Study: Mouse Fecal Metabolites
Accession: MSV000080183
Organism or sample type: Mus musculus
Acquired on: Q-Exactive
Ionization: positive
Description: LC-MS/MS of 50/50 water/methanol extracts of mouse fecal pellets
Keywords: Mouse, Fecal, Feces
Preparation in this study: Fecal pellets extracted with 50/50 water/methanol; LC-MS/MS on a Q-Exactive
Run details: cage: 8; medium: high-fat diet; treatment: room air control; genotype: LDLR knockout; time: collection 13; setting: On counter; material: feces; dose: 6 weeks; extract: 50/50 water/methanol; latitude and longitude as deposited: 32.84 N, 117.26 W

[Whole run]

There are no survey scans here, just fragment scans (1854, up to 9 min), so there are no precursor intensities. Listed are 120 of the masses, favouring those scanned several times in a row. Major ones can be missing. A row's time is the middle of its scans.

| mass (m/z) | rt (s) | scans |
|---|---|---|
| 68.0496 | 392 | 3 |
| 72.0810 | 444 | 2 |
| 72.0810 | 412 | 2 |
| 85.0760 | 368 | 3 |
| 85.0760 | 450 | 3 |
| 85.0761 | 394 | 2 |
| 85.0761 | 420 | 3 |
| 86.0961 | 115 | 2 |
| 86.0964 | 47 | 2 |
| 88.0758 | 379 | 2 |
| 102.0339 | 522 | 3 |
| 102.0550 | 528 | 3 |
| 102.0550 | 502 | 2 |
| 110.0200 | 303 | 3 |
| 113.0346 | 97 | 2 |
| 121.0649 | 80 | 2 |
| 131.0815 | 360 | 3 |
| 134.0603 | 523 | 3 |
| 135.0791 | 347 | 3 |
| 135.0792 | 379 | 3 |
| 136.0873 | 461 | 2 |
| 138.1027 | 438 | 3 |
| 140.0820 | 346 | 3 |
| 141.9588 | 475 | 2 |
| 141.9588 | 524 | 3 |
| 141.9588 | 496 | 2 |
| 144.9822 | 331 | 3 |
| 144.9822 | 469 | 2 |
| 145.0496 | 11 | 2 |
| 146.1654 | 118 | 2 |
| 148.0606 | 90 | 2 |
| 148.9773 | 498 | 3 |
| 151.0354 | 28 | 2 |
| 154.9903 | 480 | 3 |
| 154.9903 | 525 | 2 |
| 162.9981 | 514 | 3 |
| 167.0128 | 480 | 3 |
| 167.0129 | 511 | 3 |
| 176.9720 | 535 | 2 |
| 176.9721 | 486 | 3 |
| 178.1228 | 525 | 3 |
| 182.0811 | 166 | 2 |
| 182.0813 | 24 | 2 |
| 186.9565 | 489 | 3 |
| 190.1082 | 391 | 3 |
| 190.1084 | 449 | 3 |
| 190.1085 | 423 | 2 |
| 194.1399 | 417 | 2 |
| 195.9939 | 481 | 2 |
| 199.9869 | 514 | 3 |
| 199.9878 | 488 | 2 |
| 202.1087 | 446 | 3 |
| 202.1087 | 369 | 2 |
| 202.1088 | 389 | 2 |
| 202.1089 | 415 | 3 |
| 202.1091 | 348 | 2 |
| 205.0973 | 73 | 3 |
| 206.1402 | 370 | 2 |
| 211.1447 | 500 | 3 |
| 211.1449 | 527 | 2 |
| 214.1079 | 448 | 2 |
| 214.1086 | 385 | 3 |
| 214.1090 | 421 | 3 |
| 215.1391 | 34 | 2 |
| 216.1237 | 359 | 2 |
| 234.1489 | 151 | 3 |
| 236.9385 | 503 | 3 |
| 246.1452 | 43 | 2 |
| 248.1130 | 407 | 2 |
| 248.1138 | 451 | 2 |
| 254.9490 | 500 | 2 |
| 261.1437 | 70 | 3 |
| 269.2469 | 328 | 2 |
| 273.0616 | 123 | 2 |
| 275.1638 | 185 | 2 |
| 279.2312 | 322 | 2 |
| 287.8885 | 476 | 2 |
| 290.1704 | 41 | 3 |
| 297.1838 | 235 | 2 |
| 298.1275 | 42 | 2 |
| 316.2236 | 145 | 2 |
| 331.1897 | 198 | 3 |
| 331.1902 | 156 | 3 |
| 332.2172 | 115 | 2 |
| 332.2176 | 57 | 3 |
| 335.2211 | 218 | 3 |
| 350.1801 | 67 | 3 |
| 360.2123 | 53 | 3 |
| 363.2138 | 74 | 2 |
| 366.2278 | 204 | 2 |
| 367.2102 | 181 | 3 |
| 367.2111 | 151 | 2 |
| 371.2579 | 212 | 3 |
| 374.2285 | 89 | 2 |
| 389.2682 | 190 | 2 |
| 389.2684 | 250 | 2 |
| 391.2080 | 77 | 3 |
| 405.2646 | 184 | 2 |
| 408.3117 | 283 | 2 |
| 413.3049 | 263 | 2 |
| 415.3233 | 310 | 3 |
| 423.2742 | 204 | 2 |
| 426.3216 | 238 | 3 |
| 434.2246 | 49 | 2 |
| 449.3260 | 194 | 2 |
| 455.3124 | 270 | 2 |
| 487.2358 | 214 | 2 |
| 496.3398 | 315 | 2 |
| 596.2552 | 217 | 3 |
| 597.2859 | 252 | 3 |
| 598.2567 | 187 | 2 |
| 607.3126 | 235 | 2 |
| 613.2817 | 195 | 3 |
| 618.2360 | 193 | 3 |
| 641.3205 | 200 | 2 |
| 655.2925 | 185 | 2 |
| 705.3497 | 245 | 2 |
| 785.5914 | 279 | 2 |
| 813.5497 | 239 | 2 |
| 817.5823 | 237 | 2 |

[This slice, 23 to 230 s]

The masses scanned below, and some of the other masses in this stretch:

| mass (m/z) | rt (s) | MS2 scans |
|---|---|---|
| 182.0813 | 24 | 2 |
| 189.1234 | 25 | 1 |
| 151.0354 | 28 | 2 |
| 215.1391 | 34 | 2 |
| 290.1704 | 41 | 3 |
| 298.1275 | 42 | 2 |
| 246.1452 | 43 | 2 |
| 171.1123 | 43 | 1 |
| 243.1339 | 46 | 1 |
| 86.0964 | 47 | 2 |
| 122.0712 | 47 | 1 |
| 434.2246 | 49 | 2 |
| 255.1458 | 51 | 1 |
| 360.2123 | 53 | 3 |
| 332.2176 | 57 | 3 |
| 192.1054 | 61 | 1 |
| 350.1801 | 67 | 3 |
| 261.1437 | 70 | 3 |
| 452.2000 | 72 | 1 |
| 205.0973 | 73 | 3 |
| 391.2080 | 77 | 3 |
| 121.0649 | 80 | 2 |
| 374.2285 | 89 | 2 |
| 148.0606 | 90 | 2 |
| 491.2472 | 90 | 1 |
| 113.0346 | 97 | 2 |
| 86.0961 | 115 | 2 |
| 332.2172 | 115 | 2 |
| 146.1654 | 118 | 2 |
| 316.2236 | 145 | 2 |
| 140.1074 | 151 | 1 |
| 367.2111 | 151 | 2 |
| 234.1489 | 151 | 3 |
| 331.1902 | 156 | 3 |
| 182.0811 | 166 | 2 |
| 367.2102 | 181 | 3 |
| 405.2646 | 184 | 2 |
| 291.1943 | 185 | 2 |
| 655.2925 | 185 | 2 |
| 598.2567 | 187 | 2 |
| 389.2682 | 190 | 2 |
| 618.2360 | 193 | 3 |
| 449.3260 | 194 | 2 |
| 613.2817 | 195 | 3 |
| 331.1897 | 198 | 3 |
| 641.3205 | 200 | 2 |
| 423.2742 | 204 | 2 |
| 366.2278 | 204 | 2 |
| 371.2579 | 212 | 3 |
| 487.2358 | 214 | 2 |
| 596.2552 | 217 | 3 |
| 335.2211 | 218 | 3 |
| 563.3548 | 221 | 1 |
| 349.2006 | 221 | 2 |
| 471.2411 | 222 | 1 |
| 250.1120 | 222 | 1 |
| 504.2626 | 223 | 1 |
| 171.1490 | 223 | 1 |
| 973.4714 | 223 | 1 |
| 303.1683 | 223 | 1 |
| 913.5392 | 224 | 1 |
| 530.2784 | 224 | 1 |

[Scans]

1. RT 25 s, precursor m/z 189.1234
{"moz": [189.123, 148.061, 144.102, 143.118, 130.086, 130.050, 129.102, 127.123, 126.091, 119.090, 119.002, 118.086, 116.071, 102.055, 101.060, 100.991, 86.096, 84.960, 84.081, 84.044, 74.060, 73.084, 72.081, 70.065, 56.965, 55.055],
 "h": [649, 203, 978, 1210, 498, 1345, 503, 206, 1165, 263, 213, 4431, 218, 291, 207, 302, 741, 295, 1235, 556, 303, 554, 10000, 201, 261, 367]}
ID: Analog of Gly-Val (CC(C)C(NC(=O)CN)C(=O)O); mass difference +14.0157, +CH2. So [M+H]+ of C8H16N2O3. The formula is firmer than the structure.
Annotated peaks: 55.055: C4H7+ | 70.065: C4H8N+ | 72.081: C4H10N+ | 84.044: C4H6NO+ | 84.081: C5H10N+ | 86.096: C5H12N+ | 101.060: C5H9O2+ (loss of C3H8N2O) | 116.071: C5H10NO2+ (loss of C3H7NO) | 118.086: C5H12NO2+ (loss of C3H5NO) | 129.102: C6H13N2O+ (loss of C2H4O2) | 130.086: C6H12NO2+ (loss of C2H5NO) | 143.118: C7H15N2O+ (loss of CH2O2) | 144.102: C7H14NO2+ (loss of CH3NO) | 189.123: C8H17N2O3+ precursor

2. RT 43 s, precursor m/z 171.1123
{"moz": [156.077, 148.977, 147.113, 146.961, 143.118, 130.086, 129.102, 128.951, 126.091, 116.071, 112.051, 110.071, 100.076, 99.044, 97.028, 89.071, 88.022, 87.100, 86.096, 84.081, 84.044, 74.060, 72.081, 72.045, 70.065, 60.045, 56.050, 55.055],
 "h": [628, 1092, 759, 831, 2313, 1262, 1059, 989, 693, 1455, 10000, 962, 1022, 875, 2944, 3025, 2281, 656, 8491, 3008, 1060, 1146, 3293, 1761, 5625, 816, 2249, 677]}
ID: Ion C8H15N2O2+, likely [M+H]+ of C8H14N2O2; structure open. Estimated probability 0.75.
Annotated peaks: 55.055: C4H7+ | 56.050: C3H6N+ | 60.045: C2H6NO+ | 70.065: C4H8N+ | 72.045: C3H6NO+ (loss of C5H9NO) | 72.081: C4H10N+ (loss of C4H5NO2) | 74.060: C3H8NO+ (loss of C5H7NO) | 84.044: C4H6NO+ (loss of C4H9NO) | 84.081: C5H10N+ (loss of C3H5NO2) | 86.096: C5H12N+ (loss of C3H3NO2) | 89.071: C3H9N2O+ (loss of C5H6O) | 97.028: C5H5O2+ (loss of C3H10N2) | 99.044: C5H7O2+ (loss of C3H8N2) | 100.076: C5H10NO+ (loss of C3H5NO) | 116.071: C5H10NO2+ (loss of C3H5N) | 126.091: C7H12NO+ (loss of CH3NO) | 129.102: C6H13N2O+ (loss of C2H2O) | 130.086: C6H12NO2+ (loss of C2H3N) | 143.118: C7H15N2O+ (loss of CO)
Chance of each structure for C8H14N2O2 [M+H]+: 2-methyl-5-propan-2-yl-2,5-dihydropyrazine-3,6-diol, CC1N=C(O)C(C(C)C)N=C1O, p=11% | none of these, p=89%

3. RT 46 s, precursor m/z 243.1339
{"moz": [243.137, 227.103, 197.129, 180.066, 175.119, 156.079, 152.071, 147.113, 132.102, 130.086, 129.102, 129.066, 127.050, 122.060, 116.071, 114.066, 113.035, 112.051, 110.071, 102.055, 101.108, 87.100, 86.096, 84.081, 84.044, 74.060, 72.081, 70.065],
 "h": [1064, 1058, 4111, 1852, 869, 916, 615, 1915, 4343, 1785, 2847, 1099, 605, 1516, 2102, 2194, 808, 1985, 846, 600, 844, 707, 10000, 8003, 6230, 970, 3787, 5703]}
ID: Ion formula C11H19N2O4+; adduct and structure open. Estimated probability 1.00.
Annotated peaks: 70.065: C4H8N+ | 72.081: C4H10N+ | 74.060: C3H8NO+ | 84.044: C4H6NO+ | 84.081: C5H10N+ | 86.096: C5H12N+ | 101.108: C5H13N2+ | 102.055: C4H8NO2+ | 113.035: C4H5N2O2+ | 116.071: C5H10NO2+ | 122.060: C7H8NO+ | 127.050: C5H7N2O2+ | 129.066: C5H9N2O2+ | 129.102: C6H13N2O+ | 130.086: C6H12NO2+ | 132.102: C6H14NO2+ | 147.113: C6H15N2O2+ (loss of C5H4O2) | 152.071: C8H10NO2+ (loss of C3H9NO2) | 180.066: C9H10NO3+ | 197.129: C10H17N2O2+ (loss of CH2O2) | 227.103: C10H15N2O4+ (loss of CH4)

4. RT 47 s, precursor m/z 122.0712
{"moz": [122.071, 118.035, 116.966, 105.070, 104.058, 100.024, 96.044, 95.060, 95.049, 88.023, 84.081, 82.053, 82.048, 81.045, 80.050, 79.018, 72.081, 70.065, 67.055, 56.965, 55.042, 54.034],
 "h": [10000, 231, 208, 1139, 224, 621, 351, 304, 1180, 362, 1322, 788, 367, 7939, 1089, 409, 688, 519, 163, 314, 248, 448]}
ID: Ion formula C6H8N3+; adduct and structure open. Estimated probability 1.00.
Annotated peaks: 54.034: C3H4N+ (loss of C3H4N2) | 80.050: C5H6N+ (loss of CH2N2) | 81.045: C4H5N2+ (loss of C2H3N) | 122.071: C6H8N3+ precursor

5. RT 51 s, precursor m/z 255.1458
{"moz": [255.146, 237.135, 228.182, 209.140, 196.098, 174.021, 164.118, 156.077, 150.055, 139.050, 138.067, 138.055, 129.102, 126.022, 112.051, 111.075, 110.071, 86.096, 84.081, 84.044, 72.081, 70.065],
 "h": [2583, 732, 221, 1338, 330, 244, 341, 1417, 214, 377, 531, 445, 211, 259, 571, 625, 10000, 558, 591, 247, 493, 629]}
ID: Ion formula C11H19N4O3+; adduct and structure open. Estimated probability 1.00. Class: Carboxylic acids and derivatives.
Annotated peaks: 70.065: C4H8N+ | 72.081: C4H10N+ | 84.081: C5H10N+ | 86.096: C5H12N+ | 110.071: C5H8N3+ | 112.051: C4H6N3O+ | 138.055: C7H8NO2+ | 138.067: C6H8N3O+ | 156.077: C6H10N3O2+ (loss of C5H9NO) | 209.140: C10H17N4O+ (loss of CH2O2) | 237.135: C11H17N4O2+ (loss of H2O) | 255.146: C11H19N4O3+ precursor

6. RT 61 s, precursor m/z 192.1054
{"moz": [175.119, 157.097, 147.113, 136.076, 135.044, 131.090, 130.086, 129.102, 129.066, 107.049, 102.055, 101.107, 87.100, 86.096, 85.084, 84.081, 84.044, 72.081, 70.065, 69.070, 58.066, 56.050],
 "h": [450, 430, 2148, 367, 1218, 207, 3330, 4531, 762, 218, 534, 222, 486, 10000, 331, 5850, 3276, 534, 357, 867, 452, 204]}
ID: Ion C8H18NO2S+, likely [M+H]+ of C8H17NO2S; structure open. Estimated probability 0.79.
Annotated peaks: 58.066: C3H8N+ | 69.070: C5H9+ | 72.081: C4H10N+ | 84.044: C4H6NO+ | 84.081: C5H10N+ | 86.096: C5H12N+ | 102.055: C4H8NO2+ (loss of C4H10S) | 130.086: C6H12NO2+ (loss of C2H6S)

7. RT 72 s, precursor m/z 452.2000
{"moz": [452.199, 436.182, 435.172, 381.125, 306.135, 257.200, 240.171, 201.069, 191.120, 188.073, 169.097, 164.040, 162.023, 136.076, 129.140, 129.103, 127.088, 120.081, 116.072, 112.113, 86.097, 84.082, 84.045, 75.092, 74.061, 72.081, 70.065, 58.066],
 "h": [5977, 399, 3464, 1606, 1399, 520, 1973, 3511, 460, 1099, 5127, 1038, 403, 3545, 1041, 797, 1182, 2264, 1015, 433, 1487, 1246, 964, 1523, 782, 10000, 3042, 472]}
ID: Best ion formula, uncertain: C19H31N3NaO8+. This ion alone may not settle the call. Estimated probability 0.51.
Annotated peaks: 58.066: C3H8N+ | 70.065: C4H8N+ | 72.081: C4H10N+ | 74.061: C3H8NO+ | 75.092: C3H11N2+ | 84.045: C4H6NO+ | 84.082: C5H10N+ | 86.097: C5H12N+ | 112.113: C7H14N+ | 116.072: C5H10NO2+ | 120.081: C8H10N+ | 129.103: C6H13N2O+ | 136.076: C8H10NO+ | 169.097: C8H13N2O2+ | 306.135: C16H20NO5+ | 381.125: C15H22N2NaO8+ (loss of C4H9N) | 435.172: C19H28N2NaO8+ (loss of NH3) | 452.199: C19H31N3NaO8+ precursor

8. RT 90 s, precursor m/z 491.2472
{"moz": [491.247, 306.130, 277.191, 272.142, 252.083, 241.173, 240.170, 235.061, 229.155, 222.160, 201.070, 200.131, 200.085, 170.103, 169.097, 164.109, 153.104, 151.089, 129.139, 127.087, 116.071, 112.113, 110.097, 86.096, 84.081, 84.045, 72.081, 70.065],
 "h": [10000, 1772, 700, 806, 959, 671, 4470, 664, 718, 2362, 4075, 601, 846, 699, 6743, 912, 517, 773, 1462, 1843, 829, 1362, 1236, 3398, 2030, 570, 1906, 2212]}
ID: Low-mass fragments fit 129.139 C7H17N2+, 116.071 C5H10NO2+, 112.113 C7H14N+, 110.097 C7H12N+, 86.096 C5H12N+, 84.081 C5H10N+, 84.045 C4H6NO+, 72.081 C4H10N+, 70.065 C4H8N+. Often a marker: 86.096 (leucine or isoleucine immonium), 84.081 (lysine or pipecolate immonium), 70.065 (proline immonium); isomers are possible.

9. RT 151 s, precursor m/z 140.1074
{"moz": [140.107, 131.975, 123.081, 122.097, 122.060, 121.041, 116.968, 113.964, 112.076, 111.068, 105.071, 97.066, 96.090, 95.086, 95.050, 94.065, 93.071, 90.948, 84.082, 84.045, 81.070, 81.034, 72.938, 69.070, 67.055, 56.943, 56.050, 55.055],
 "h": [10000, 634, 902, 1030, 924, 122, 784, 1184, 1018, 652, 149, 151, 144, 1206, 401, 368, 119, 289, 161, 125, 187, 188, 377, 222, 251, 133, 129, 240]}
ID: Ion formula C8H14NO+; adduct and structure open. Estimated probability 0.91.
Annotated peaks: 55.055: C4H7+ (loss of C4H7NO) | 56.050: C3H6N+ (loss of C5H8O) | 67.055: C5H7+ (loss of C3H7NO) | 69.070: C5H9+ (loss of C3H5NO) | 81.034: C5H5O+ (loss of C3H9N) | 81.070: C6H9+ (loss of C2H5NO) | 84.045: C4H6NO+ (loss of C4H8) | 84.082: C5H10N+ (loss of C3H4O) | 93.071: C7H9+ (loss of CH5NO) | 94.065: C6H8N+ (loss of C2H6O) | 95.050: C6H7O+ (loss of C2H7N) | 95.086: C7H11+ (loss of CH3NO) | 97.066: C6H9O+ (loss of C2H5N) | 105.071: C8H9+ (loss of H2O + NH3) | 112.076: C6H10NO+ (loss of C2H4) | 122.097: C8H12N+ (loss of H2O) | 123.081: C8H11O+ (loss of NH3) | 140.107: C8H14NO+ precursor

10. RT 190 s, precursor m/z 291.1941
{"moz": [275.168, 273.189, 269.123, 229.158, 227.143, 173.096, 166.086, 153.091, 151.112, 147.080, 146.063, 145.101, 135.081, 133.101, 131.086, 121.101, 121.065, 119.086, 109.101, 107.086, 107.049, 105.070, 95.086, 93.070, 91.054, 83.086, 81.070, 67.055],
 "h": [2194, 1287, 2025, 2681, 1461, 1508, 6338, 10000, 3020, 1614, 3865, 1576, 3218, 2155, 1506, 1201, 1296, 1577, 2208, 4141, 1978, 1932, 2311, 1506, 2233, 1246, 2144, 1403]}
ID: Ion formula C18H27O3+; adduct and structure open. Estimated probability 1.00.
Annotated peaks: 67.055: C5H7+ | 81.070: C6H9+ | 83.086: C6H11+ | 91.054: C7H7+ | 93.070: C7H9+ | 95.086: C7H11+ | 105.070: C8H9+ | 107.049: C7H7O+ | 107.086: C8H11+ | 109.101: C8H13+ | 119.086: C9H11+ | 121.065: C8H9O+ | 121.101: C9H13+ | 131.086: C10H11+ | 133.101: C10H13+ | 135.081: C9H11O+ | 145.101: C11H13+ | 147.080: C10H11O+ | 151.112: C10H15O+ | 153.091: C9H13O2+ | 173.096: C12H13O+ | 227.143: C16H19O+ | 229.158: C16H21O+ (loss of C2H6O2)

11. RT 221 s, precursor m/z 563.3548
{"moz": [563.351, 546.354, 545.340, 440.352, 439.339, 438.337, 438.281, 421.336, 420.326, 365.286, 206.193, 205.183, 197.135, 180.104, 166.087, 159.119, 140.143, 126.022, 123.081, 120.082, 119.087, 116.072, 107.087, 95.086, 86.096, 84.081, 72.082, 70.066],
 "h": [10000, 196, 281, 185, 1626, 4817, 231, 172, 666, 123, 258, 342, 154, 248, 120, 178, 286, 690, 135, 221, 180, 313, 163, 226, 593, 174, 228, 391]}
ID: Low-mass fragments fit 140.143 C9H18N+, 86.096 C5H12N+, 70.066 C4H8N+.

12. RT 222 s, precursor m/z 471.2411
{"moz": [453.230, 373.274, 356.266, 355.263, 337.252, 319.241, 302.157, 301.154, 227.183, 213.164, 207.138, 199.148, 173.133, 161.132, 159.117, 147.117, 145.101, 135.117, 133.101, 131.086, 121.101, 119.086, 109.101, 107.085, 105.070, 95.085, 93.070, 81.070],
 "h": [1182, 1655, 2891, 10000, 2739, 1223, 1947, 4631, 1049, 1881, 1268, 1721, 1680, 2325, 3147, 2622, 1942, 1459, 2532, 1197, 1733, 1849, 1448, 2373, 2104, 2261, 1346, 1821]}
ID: Best ion formula, uncertain: C24H39O7S+. Estimated probability 0.74. Class: Steroids and steroid derivatives.
Annotated peaks: 81.070: C6H9+ | 93.070: C7H9+ | 95.085: C7H11+ | 105.070: C8H9+ | 107.085: C8H11+ | 109.101: C8H13+ | 119.086: C9H11+ | 121.101: C9H13+ | 131.086: C10H11+ | 133.101: C10H13+ | 135.117: C10H15+ | 145.101: C11H13+ | 147.117: C11H15+ | 159.117: C12H15+ | 161.132: C12H17+ | 173.133: C13H17+ | 199.148: C15H19+ | 207.138: C13H19O2+ | 213.164: C16H21+ | 227.183: C14H27S+ | 373.274: C24H37O3+ (loss of H2O4S) | 453.230: C24H37O6S+ (loss of H2O)

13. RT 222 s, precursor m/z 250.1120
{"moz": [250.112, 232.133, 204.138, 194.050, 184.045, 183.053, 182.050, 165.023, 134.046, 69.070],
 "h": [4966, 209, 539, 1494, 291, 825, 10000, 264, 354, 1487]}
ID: Tentatively N-(3-methylbut-2-enyl)-2-methylsulfanyl-7H-purin-6-amine, CSc1nc(NCC=C(C)C)c2[nH]cnc2n1 (C11H15N5S, [M+H]+). Estimated probability 0.69.
Annotated peaks: 69.070: C5H9+ | 182.050: C6H8N5S+ (loss of C5H8) | 194.050: C7H8N5S+ (loss of C4H8) | 250.112: C11H16N5S+ precursor
Chance of each structure for C11H15N5S [M+H]+: N-(3-methylbut-2-enyl)-2-methylsulfanyl-7H-purin-6-amine, CSc1nc(NCC=C(C)C)c2[nH]cnc2n1, p=69% | none of these, p=31%

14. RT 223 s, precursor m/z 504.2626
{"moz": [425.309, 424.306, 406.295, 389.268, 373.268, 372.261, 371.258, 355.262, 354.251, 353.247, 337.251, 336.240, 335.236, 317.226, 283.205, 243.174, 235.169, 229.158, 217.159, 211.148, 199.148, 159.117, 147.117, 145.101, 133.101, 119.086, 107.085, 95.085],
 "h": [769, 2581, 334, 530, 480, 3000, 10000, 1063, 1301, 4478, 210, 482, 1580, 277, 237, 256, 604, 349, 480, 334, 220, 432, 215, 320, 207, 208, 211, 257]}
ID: Best ion formula, uncertain: C24H42NO8S+.

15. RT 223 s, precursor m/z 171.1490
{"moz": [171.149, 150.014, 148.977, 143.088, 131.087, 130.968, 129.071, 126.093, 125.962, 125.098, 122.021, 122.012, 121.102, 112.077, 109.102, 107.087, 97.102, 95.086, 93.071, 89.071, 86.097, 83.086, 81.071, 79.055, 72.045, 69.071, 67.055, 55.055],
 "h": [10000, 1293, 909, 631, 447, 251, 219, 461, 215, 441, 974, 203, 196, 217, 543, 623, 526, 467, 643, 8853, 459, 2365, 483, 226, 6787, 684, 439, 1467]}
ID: Tentatively 3-Cyclohexyl-1,1-dimethylurea, CN(C)C(=O)NC1CCCCC1 (C9H18N2O, [M+H]+). Estimated probability 0.62.
Annotated peaks: 55.055: C4H7+ | 67.055: C5H7+ | 69.071: C5H9+ | 72.045: C3H6NO+ (loss of C6H13N) | 81.071: C6H9+ (loss of C3H10N2O) | 83.086: C6H11+ (loss of C3H8N2O) | 86.097: C5H12N+ (loss of C4H7NO) | 89.071: C3H9N2O+ (loss of C6H10) | 93.071: C7H9+ | 95.086: C7H11+ (loss of C2H8N2O) | 97.102: C7H13+ (loss of C2H6N2O) | 107.087: C8H11+ | 109.102: C8H13+ (loss of CH6N2O) | 171.149: C9H19N2O+ precursor
Chance of each structure for C9H18N2O [M+H]+: 3-Cyclohexyl-1,1-dimethylurea, CN(C)C(=O)NC1CCCCC1, p=62% | none of these, p=38%

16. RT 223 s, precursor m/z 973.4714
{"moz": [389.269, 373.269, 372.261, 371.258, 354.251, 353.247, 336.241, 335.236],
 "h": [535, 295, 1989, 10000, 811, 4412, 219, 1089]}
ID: Best ion formula, uncertain: C48H77O16S2+. Estimated probability 0.87. Class: Steroids and steroid derivatives. This ion alone may not settle the call.
Annotated peaks: 335.236: C24H31O+ | 353.247: C24H33O2+ | 371.258: C24H35O3+ | 389.269: C24H37O4+

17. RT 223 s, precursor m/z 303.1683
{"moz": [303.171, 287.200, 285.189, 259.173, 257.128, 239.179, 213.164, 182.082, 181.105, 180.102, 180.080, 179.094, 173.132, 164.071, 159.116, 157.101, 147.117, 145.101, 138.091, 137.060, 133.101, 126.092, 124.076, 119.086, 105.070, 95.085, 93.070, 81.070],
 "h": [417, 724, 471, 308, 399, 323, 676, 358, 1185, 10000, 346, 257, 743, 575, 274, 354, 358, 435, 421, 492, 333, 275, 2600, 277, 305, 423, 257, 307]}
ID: Best ion formula, uncertain: C17H23N2O3+. Estimated probability 0.53.
Annotated peaks: 95.085: C7H11+ | 124.076: C7H10NO+ | 137.060: C8H9O2+ | 138.091: C8H12NO+ | 145.101: C11H13+ | 164.071: C9H10NO2+ | 173.132: C13H17+ | 180.102: C10H14NO2+ | 213.164: C16H21+ (loss of CH2N2O3) | 303.171: C17H23N2O3+ precursor

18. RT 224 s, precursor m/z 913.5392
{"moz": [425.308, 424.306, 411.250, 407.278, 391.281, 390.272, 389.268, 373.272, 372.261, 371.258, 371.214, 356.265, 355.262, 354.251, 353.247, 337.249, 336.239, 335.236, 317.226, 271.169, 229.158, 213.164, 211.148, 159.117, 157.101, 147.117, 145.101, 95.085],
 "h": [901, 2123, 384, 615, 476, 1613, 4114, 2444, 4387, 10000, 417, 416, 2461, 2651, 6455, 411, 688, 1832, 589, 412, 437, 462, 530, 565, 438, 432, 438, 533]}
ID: Low-mass fragments fit 159.117 C12H15+, 95.085 C7H11+.

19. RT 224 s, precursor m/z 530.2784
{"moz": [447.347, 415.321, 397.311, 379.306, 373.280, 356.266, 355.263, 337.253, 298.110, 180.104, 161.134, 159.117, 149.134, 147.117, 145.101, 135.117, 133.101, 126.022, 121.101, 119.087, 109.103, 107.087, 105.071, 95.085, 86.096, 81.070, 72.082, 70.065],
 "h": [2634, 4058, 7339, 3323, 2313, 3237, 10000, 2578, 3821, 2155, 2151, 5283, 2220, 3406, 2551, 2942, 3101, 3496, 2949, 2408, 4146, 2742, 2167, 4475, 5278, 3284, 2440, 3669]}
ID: Best ion formula, uncertain: C22H44NO13+. The call may need more than this one scan.

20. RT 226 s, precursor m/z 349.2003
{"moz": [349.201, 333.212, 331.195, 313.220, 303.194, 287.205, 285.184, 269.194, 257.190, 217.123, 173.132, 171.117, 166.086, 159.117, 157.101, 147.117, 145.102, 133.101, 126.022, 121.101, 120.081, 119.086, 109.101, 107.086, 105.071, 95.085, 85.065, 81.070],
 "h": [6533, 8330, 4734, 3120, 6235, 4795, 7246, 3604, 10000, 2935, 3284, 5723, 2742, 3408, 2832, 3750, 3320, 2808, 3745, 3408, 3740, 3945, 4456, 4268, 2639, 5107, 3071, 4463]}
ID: Mass differences fit CH2O2 to 303.194, CH2O2 + H2O to 285.184. Low-mass fragments fit 173.132 C13H17+, 171.117 C13H15+, 159.117 C12H15+, 157.101 C12H13+, 147.117 C11H15+, 145.102 C11H13+, 133.101 C10H13+, 121.101 C9H13+, 120.081 C8H10N+, 119.086 C9H11+, 109.101 C8H13+, 107.086 C8H11+, 105.071 C8H9+, 95.085 C7H11+, 81.070 C6H9+. Often a marker: 120.081 (phenylalanine immonium); isomers are possible.

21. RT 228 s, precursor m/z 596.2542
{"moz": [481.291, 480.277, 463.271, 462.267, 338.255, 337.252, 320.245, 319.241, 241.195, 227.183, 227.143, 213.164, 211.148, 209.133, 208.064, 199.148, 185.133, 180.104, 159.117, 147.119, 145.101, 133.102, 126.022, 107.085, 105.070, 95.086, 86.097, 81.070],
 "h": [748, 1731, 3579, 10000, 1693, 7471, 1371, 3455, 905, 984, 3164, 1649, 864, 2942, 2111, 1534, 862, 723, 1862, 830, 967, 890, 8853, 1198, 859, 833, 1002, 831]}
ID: [M+H]+ of C26H45NO10S2; a weak lead is 3-Sulfocholyltaurine, CC(CCC(=O)NCCS(=O)(=O)O)C1CCC2C3C(O)CC4CC(OS(=O)(=O)O)CCC4(C)C3CC(O)C12C or something close to it. Estimated probability 0.52. Class: Steroids and steroid derivatives.
Annotated peaks: 81.070: C6H9+ | 86.097: C5H12N+ | 95.086: C7H11+ | 105.070: C8H9+ | 107.085: C8H11+ | 126.022: C2H8NO3S+ | 133.102: C10H13+ | 145.101: C11H13+ | 159.117: C12H15+ | 180.104: C7H18NO2S+ | 185.133: C14H17+ | 199.148: C15H19+ | 208.064: C7H14NO4S+ | 209.133: C16H17+ | 211.148: C16H19+ | 213.164: C16H21+ | 227.143: C16H19O+ | 227.183: C14H27S+ | 241.195: C18H25+ | 319.241: C24H31+ | 337.252: C24H33O+
Chance of each structure for C26H45NO10S2 [M+H]+: 3-Sulfocholyltaurine, CC(CCC(=O)NCCS(=O)(=O)O)C1CCC2C3C(O)CC4CC(OS(=O)(=O)O)CCC4(C)C3CC(O)C12C, p=40% | CC(CCC(=O)NCCS(=O)(=O)O)C1CCC2C3C(OS(=O)(=O)O)CC4CC(O)CCC4(C)C3CC(O)C12C, p=13% | CC(CCC(=O)NCCS(=O)(=O)O)C1CCC2C3C(OS(=O)(=O)O)C(O)C4CC(O)CCC4(C)C3CCC12C, p=6% | none of these, p=41%

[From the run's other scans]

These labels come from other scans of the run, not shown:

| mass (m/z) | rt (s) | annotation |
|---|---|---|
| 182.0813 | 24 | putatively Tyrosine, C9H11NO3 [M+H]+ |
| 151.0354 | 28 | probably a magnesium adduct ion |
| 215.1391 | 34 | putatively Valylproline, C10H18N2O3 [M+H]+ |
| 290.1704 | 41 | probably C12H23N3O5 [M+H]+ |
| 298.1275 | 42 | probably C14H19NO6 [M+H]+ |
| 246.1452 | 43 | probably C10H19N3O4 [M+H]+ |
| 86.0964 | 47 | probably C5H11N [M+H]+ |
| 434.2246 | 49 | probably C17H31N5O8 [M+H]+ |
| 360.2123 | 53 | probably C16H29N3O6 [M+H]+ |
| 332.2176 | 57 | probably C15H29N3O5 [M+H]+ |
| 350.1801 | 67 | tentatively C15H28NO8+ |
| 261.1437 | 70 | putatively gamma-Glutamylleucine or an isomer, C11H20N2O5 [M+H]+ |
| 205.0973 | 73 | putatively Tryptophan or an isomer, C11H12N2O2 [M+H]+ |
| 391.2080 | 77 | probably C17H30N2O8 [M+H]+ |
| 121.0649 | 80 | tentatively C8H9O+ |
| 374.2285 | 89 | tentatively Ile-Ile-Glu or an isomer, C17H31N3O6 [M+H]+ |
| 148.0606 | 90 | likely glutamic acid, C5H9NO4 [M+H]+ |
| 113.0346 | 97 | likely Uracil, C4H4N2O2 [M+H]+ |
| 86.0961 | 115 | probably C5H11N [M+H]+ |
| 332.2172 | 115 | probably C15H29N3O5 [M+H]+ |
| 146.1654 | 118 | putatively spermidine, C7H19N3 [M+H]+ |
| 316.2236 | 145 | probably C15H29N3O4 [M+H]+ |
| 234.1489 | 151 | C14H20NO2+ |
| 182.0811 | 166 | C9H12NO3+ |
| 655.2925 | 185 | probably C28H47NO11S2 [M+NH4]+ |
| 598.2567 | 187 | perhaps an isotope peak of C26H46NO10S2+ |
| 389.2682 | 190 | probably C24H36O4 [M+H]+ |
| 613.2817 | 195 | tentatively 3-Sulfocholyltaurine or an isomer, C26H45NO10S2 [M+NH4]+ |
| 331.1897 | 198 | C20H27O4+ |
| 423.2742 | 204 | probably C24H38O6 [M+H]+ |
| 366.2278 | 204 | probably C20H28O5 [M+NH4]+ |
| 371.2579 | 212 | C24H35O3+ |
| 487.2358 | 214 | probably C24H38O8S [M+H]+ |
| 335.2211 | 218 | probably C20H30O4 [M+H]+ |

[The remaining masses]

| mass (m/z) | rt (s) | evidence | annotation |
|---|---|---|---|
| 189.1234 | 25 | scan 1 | probably C8H16N2O3 [M+H]+ |
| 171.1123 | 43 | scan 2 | probably C8H14N2O2 [M+H]+ |
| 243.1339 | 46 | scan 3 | C11H19N2O4+ |
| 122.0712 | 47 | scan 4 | C6H8N3+ |
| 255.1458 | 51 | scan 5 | C11H19N4O3+ |
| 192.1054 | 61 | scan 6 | probably C8H17NO2S [M+H]+ |
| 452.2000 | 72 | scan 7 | tentatively C19H31N3NaO8+ |
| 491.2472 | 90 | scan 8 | no label |
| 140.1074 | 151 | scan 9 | C8H14NO+ |
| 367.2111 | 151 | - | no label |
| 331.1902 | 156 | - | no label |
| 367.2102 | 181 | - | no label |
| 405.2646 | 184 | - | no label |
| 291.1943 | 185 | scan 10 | C18H27O3+ |
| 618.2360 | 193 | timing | probably [M+Na]+ of the molecule that gives 613.2817 (tentatively 3-Sulfocholyltaurine or an isomer) |
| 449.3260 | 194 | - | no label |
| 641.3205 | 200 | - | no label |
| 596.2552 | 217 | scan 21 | tentatively 3-Sulfocholyltaurine or an isomer, C26H45NO10S2 [M+H]+ |
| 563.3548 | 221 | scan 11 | no label |
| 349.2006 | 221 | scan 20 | no label |
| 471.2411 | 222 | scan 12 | tentatively C24H39O7S+ |
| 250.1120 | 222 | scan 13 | tentatively N-(3-methylbut-2-enyl)-2-methylsulfanyl-7H-purin-6-amine, C11H15N5S [M+H]+ |
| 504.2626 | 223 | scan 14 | tentatively C24H42NO8S+ |
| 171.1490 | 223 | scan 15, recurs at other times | tentatively 3-Cyclohexyl-1,1-dimethylurea, C9H18N2O [M+H]+ (perhaps background, or a peak's tail) |
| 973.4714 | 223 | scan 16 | tentatively C48H77O16S2+ |
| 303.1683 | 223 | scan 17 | tentatively C17H23N2O3+ |
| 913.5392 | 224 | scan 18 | no label |
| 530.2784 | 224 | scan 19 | tentatively C22H44NO13+ |

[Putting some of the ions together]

- At 195 s, 2 masses probably come from one molecule, tentatively 3-Sulfocholyltaurine or an isomer (C26H45NO10S2): 613.2817 [M+NH4]+ and 618.2360 [M+Na]+.